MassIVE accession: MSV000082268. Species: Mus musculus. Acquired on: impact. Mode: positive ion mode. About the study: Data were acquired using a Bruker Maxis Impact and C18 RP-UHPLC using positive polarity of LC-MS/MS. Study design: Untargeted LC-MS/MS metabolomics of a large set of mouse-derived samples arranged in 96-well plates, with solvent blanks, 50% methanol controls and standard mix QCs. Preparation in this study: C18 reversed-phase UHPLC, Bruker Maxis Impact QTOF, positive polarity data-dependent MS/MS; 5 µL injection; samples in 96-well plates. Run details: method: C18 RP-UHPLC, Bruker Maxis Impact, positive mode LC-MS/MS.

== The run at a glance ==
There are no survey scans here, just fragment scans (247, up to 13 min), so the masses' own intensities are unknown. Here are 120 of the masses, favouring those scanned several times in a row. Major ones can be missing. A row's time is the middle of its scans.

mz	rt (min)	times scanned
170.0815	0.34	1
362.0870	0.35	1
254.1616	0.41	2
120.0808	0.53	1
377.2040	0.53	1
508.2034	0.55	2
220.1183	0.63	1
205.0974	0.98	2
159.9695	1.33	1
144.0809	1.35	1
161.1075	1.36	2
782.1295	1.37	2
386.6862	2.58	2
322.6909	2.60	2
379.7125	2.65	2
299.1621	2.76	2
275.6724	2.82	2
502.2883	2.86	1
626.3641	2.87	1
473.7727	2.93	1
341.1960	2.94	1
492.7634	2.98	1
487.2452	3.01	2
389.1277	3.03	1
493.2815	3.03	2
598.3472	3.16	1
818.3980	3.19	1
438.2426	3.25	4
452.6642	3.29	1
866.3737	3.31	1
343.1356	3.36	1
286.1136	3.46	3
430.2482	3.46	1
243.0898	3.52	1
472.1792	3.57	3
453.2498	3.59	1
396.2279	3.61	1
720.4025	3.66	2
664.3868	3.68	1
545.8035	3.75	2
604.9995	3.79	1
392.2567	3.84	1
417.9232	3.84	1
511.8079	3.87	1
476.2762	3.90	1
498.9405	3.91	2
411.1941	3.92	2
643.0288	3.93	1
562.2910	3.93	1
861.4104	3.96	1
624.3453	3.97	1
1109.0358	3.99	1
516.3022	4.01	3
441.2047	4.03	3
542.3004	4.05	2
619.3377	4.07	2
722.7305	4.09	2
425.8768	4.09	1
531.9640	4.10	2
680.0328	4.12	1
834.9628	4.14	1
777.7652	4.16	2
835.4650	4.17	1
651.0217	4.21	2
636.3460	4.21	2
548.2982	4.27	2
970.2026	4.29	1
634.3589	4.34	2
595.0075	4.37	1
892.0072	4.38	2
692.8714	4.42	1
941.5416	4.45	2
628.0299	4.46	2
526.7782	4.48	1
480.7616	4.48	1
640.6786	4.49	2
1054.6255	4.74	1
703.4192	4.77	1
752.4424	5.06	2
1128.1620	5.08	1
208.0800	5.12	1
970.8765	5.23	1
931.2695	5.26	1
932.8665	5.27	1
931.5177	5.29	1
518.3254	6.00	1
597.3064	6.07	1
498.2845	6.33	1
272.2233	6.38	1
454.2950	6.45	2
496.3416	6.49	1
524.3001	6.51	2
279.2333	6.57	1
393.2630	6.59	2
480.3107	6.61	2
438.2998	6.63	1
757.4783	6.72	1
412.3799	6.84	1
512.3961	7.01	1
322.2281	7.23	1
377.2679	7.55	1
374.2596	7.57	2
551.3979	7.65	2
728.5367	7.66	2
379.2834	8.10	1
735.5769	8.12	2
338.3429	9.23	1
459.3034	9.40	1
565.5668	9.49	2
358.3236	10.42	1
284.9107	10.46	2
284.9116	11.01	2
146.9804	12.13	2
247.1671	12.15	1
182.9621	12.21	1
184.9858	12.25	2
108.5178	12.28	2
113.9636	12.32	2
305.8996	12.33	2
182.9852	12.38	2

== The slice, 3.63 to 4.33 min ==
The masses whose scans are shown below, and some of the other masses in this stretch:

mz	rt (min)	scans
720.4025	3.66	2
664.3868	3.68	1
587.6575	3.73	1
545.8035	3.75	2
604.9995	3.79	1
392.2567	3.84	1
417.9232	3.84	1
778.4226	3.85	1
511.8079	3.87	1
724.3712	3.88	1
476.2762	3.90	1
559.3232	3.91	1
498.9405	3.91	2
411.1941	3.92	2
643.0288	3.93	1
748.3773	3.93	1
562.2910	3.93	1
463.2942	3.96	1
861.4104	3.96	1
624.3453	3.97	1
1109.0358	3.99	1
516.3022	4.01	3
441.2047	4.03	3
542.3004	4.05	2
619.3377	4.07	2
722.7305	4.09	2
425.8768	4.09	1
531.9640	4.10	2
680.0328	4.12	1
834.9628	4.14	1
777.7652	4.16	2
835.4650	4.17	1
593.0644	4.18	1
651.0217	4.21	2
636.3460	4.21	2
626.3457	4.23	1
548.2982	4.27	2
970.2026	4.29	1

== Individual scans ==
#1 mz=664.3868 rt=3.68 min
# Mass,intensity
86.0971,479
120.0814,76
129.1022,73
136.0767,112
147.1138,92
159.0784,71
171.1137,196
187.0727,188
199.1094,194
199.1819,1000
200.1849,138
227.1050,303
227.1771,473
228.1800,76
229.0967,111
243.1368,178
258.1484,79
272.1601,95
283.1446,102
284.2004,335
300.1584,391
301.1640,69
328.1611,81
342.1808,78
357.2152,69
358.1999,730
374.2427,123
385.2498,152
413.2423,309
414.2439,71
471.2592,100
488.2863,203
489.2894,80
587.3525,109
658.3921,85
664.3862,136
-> Ion formula probably C35H50N7O6+. The call may need more than this one scan. Estimated probability 0.59.
Peak formulas, by exact mass: 86.0971 C5H12N+; 120.0814 C8H10N+; 129.1022 C6H13N2O+; 136.0767 C8H10NO+; 147.1138 C6H15N2O2+; 171.1137 C8H15N2O2+; 199.1094 C9H15N2O3+; 199.1819 C11H23N2O+; 227.1771 C12H23N2O2+; 243.1368 C12H15N6+; 283.1446 C17H19N2O2+; 328.1611 C13H22N5O5+; 357.2152 C16H29N4O5+; 385.2498 C23H33N2O3+; 488.2863 C25H38N5O5+; 587.3525 C34H45N5O4+•; 664.3862 precursor

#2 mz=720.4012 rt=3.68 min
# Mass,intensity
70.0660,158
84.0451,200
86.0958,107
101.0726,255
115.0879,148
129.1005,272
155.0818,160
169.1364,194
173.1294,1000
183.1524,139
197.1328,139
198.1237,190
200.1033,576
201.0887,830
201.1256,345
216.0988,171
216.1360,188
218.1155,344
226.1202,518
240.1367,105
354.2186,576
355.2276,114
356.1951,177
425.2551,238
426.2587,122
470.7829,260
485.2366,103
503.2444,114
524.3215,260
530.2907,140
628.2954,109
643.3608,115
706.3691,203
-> By mass alone: 115.0879 C5H11N2O+, 86.0958 C5H12N+, 84.0451 C4H6NO+, 70.0660 C4H8N+. Commonly read as 84.0451 (glutamate or glutamine fragment), 70.0660 (proline immonium), though other structures fit.

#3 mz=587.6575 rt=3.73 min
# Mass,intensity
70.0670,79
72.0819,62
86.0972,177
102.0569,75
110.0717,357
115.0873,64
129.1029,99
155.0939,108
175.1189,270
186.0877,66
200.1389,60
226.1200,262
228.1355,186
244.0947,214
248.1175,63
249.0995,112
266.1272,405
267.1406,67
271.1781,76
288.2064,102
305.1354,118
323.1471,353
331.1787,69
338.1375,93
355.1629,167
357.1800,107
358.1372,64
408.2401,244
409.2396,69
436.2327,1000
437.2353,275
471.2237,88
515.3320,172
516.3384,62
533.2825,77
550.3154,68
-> By mass alone: 115.0873 C5H11N2O+, 86.0972 C5H12N+, 72.0819 C4H10N+. Commonly read as 86.0972 (leucine or isoleucine immonium), though other structures fit.

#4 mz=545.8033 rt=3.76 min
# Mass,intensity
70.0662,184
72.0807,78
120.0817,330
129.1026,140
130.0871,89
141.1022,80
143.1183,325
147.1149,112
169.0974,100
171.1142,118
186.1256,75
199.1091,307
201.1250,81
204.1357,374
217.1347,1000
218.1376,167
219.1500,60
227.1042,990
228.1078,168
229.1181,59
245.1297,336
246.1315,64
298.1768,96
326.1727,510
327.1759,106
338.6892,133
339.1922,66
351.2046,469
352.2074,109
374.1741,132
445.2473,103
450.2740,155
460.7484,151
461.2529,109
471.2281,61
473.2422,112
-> By mass alone: 120.0817 C8H10N+, 72.0807 C4H10N+, 70.0662 C4H8N+. Commonly read as 120.0817 (phenylalanine immonium), 70.0662 (proline immonium), though other structures fit.

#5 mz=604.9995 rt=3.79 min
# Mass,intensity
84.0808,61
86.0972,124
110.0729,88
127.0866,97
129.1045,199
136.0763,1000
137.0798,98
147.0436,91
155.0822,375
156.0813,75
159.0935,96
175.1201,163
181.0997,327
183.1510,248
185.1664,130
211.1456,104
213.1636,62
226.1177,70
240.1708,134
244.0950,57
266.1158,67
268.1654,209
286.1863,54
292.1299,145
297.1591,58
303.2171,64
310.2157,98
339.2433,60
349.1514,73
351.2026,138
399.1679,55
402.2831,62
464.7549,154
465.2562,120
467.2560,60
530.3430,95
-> By mass alone: 156.0813 C11H10N+, 86.0972 C5H12N+, 84.0808 C5H10N+.

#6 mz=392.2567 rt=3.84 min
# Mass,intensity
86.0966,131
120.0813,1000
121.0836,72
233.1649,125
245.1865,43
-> [M+H]+ of C21H33N3O4; a weak lead is Phe-Leu-Ile, CCC(C)C(NC(=O)C(CC(C)C)NC(=O)C(N)Cc1ccccc1)C(=O)O or something close to it. Estimated probability 0.53. Class: Polypeptides.
Peak formulas, by exact mass: 86.0966 C5H12N+; 120.0813 C8H10N+; 233.1649 C14H21N2O+; 245.1865 C12H25N2O3+

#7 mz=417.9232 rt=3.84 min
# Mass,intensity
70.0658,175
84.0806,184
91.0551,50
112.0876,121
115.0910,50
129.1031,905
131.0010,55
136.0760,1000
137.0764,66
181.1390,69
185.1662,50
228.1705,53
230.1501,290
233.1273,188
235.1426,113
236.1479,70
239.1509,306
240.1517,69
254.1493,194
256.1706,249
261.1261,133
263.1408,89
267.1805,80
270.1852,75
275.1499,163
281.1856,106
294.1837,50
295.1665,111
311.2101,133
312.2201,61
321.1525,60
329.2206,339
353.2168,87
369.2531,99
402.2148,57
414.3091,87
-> By mass alone: 84.0806 C5H10N+, 70.0658 C4H8N+. Commonly read as 84.0806 (lysine or pipecolate immonium), 70.0658 (proline immonium), though other structures fit.

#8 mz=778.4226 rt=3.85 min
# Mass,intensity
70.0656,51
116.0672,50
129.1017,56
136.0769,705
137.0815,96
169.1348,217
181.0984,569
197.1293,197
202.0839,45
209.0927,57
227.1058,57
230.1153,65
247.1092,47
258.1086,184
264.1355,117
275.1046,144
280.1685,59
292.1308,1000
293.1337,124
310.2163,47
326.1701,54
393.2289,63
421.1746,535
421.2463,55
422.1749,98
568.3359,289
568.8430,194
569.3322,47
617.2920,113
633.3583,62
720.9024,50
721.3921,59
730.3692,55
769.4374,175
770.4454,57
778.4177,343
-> By mass alone: 169.1348 C9H17N2O+, 136.0769 C8H10NO+, 70.0656 C4H8N+. Commonly read as 136.0769 (tyrosine immonium), though other structures fit.

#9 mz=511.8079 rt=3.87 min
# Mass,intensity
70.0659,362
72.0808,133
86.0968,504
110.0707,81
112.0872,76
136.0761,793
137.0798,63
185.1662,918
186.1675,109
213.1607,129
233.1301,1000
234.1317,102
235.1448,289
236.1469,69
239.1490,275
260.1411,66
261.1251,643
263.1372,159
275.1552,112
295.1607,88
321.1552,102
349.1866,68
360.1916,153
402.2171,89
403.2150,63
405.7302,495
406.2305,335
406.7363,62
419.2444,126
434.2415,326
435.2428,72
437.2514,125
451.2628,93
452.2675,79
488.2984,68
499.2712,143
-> By mass alone: 86.0968 C5H12N+, 72.0808 C4H10N+, 70.0659 C4H8N+. Commonly read as 86.0968 (leucine or isoleucine immonium), 70.0659 (proline immonium), though other structures fit.

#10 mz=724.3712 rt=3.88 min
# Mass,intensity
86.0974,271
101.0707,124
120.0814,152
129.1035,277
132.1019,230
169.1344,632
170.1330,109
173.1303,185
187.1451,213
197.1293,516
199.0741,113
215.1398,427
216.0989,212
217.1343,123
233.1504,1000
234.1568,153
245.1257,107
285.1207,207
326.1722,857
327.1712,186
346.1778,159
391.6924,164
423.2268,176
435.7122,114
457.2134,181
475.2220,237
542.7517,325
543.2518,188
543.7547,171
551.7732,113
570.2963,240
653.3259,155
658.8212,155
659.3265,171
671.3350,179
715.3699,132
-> By mass alone: 129.1035 C6H13N2O+, 120.0814 C8H10N+, 101.0707 C4H9N2O+, 86.0974 C5H12N+. Commonly read as 120.0814 (phenylalanine immonium), 86.0974 (leucine or isoleucine immonium), though other structures fit.

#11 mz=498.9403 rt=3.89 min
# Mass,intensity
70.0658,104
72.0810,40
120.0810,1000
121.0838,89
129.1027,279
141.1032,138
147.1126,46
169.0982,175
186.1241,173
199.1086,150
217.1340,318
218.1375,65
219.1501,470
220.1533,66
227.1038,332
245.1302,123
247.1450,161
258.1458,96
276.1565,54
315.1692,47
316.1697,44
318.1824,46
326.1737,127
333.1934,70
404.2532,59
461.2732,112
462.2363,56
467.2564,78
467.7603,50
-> By mass alone: 141.1032 C7H13N2O+, 120.0810 C8H10N+, 70.0658 C4H8N+. Commonly read as 120.0810 (phenylalanine immonium), though other structures fit.

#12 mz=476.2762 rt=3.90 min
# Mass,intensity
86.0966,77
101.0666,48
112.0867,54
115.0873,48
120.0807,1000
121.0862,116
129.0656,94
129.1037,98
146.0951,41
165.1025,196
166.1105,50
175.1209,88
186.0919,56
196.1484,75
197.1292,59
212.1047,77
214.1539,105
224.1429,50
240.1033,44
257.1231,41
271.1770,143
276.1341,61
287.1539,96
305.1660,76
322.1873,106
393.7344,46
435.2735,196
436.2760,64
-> By mass alone: 129.1037 C6H13N2O+, 120.0807 C8H10N+, 112.0867 C5H10N3+, 86.0966 C5H12N+. Commonly read as 120.0807 (phenylalanine immonium), though other structures fit.

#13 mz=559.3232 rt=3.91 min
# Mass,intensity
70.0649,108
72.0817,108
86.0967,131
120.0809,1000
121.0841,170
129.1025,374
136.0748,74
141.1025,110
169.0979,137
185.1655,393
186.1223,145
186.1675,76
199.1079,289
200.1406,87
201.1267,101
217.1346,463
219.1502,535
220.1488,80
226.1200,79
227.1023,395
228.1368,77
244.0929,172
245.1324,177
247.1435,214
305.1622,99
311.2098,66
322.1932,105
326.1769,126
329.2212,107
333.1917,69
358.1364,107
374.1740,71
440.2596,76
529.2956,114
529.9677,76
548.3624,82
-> By mass alone: 120.0809 C8H10N+, 86.0967 C5H12N+, 72.0817 C4H10N+, 70.0649 C4H8N+. Commonly read as 120.0809 (phenylalanine immonium), though other structures fit.

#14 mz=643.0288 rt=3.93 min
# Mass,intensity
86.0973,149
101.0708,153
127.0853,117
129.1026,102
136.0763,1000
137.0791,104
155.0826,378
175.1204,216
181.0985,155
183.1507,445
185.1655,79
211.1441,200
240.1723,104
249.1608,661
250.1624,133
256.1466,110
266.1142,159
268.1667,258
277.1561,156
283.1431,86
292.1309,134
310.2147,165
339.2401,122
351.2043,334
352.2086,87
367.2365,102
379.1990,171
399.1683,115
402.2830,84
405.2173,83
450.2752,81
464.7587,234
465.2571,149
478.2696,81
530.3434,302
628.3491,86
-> By mass alone: 101.0708 C4H9N2O+, 86.0973 C5H12N+.

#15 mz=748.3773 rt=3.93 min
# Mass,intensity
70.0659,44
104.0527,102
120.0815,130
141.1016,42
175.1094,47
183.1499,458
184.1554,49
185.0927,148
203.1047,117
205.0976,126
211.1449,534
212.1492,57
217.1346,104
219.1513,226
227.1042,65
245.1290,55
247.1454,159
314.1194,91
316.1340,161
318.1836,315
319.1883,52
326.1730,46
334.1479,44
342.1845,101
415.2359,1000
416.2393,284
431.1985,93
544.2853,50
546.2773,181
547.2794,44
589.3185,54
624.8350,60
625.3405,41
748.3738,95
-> [M+H]+ of C35H53N7O9S; a weak lead is CSCCC(NC(=O)C(NC(=O)C(N)C(C)O)C(C)O)C(=O)N1CCCC1C(=O)NC(CC(C)C)C(=O)NC(Cc1c[nH]c2ccccc12)C(=O)O or something close to it. Estimated probability 0.55. Class: Carboxylic acids and derivatives.
Peak formulas, by exact mass: 70.0659 C4H8N+; 104.0527 C4H10NS+; 120.0815 C8H10N+; 175.1094 C7H15N2O3+; 183.1499 C10H19N2O+; 185.0927 C8H13N2O3+; 205.0976 C11H13N2O2+; 211.1449 C11H19N2O2+; 217.1346 C13H17N2O+; 245.1290 C14H17N2O2+; 247.1454 C14H19N2O2+; 748.3738 precursor

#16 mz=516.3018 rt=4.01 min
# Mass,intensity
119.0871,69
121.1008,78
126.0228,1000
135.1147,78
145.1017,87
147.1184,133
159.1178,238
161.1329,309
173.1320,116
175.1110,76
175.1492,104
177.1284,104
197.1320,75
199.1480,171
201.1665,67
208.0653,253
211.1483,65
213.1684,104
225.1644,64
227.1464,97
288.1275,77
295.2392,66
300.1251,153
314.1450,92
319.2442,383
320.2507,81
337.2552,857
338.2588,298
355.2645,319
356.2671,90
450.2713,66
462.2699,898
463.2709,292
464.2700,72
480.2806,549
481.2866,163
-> Putatively taurohyocholic acid (C26H45NO7S, [M+H]+): CC(CCC(=O)NCCS(=O)(=O)O)C1CCC2C3C(O)C(O)C4CC(O)CCC4(C)C3CCC12C.
Peak formulas, by exact mass: 126.0228 C2H8NO3S+; 145.1017 C11H13+; 147.1184 C11H15+; 159.1178 C12H15+; 161.1329 C12H17+; 173.1320 C13H17+; 175.1492 C13H19+; 177.1284 C12H17O+; 197.1320 C15H17+; 199.1480 C15H19+; 201.1665 C12H25S+; 208.0653 C7H14NO4S+; 211.1483 C16H19+; 213.1684 C13H25S+; 225.1644 C17H21+; 227.1464 C13H23OS+; 288.1275 C13H22NO4S+; 314.1450 C15H24NO4S+; 355.2645 C24H35O2+; 450.2713 C25H40NO4S+; 462.2699 C26H40NO4S+ (3 H2O lost); 464.2700 C22H42NO7S+ (C4H4 lost); 480.2806 C26H42NO5S+ (2 H2O lost)

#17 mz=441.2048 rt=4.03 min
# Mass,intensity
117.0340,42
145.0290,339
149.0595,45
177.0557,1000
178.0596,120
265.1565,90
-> C24H28N2O6, seen as [M+H]+. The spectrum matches Diferuloyl putrescine, COc1cc(C=CC(=O)NCCCCNC(=O)C=Cc2ccc(O)c(OC)c2)ccc1O (MSI level 2).
Peak formulas, by exact mass: 117.0340 C8H5O+; 145.0290 C9H5O2+; 149.0595 C9H9O2+; 177.0557 C10H9O3+ feruloyl acylium; 265.1565 C14H21N2O3+

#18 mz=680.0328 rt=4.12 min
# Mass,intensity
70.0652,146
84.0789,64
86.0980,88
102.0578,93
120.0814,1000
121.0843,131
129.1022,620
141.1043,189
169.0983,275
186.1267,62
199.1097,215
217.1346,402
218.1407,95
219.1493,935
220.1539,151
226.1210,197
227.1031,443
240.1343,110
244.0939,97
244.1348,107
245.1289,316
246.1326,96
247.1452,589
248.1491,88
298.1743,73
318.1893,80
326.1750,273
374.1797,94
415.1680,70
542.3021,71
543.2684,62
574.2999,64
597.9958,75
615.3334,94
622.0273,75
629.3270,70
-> By mass alone: 120.0814 C8H10N+, 70.0652 C4H8N+. Commonly read as 120.0814 (phenylalanine immonium), though other structures fit.

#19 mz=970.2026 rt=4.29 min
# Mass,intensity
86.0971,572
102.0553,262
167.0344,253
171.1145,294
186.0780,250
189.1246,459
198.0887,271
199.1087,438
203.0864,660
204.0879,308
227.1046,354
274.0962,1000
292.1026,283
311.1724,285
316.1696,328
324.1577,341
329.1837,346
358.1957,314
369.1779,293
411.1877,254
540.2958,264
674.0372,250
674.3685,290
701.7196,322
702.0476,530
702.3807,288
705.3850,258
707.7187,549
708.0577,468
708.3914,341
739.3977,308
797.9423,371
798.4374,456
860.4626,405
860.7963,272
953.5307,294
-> By mass alone: 102.0553 C4H8NO2+, 86.0971 C5H12N+. Commonly read as 86.0971 (leucine or isoleucine immonium), though other structures fit.

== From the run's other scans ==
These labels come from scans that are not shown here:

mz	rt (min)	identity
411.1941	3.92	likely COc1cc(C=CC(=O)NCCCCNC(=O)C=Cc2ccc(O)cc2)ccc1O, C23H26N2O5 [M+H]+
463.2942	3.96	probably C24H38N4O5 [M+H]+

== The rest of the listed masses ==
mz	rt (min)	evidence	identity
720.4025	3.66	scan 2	unassigned
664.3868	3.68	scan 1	tentatively C35H50N7O6+
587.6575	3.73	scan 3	unassigned
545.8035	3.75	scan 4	unassigned
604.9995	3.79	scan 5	unassigned
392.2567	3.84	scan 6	tentatively Phe-Leu-Ile or an isomer, C21H33N3O4 [M+H]+
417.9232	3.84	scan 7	unassigned
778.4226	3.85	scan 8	unassigned
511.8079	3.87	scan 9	unassigned
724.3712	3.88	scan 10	unassigned
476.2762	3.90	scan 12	unassigned
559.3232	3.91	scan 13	unassigned
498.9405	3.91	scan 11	unassigned
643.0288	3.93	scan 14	unassigned
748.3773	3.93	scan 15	tentatively CSCCC(NC(=O)C(NC(=O)C(N)C(C)O)C(C)O)C(=O)N1CCCC1C(=O)NC(CC(C)C)C(=O)NC(Cc1c[nH]c2ccccc12)C(=O)O or an isomer, C35H53N7O9S [M+H]+
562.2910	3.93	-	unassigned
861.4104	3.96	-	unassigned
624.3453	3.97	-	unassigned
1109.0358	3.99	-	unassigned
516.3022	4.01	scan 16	putatively taurohyocholic acid, C26H45NO7S [M+H]+
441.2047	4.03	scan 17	putatively Diferuloyl putrescine, C24H28N2O6 [M+H]+
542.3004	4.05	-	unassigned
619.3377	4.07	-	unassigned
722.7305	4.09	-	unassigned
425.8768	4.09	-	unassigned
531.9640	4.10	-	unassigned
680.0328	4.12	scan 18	unassigned
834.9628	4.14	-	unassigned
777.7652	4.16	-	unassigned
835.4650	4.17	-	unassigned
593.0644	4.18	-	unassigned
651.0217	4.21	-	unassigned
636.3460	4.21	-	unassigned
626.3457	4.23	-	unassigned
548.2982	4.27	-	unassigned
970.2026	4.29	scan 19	unassigned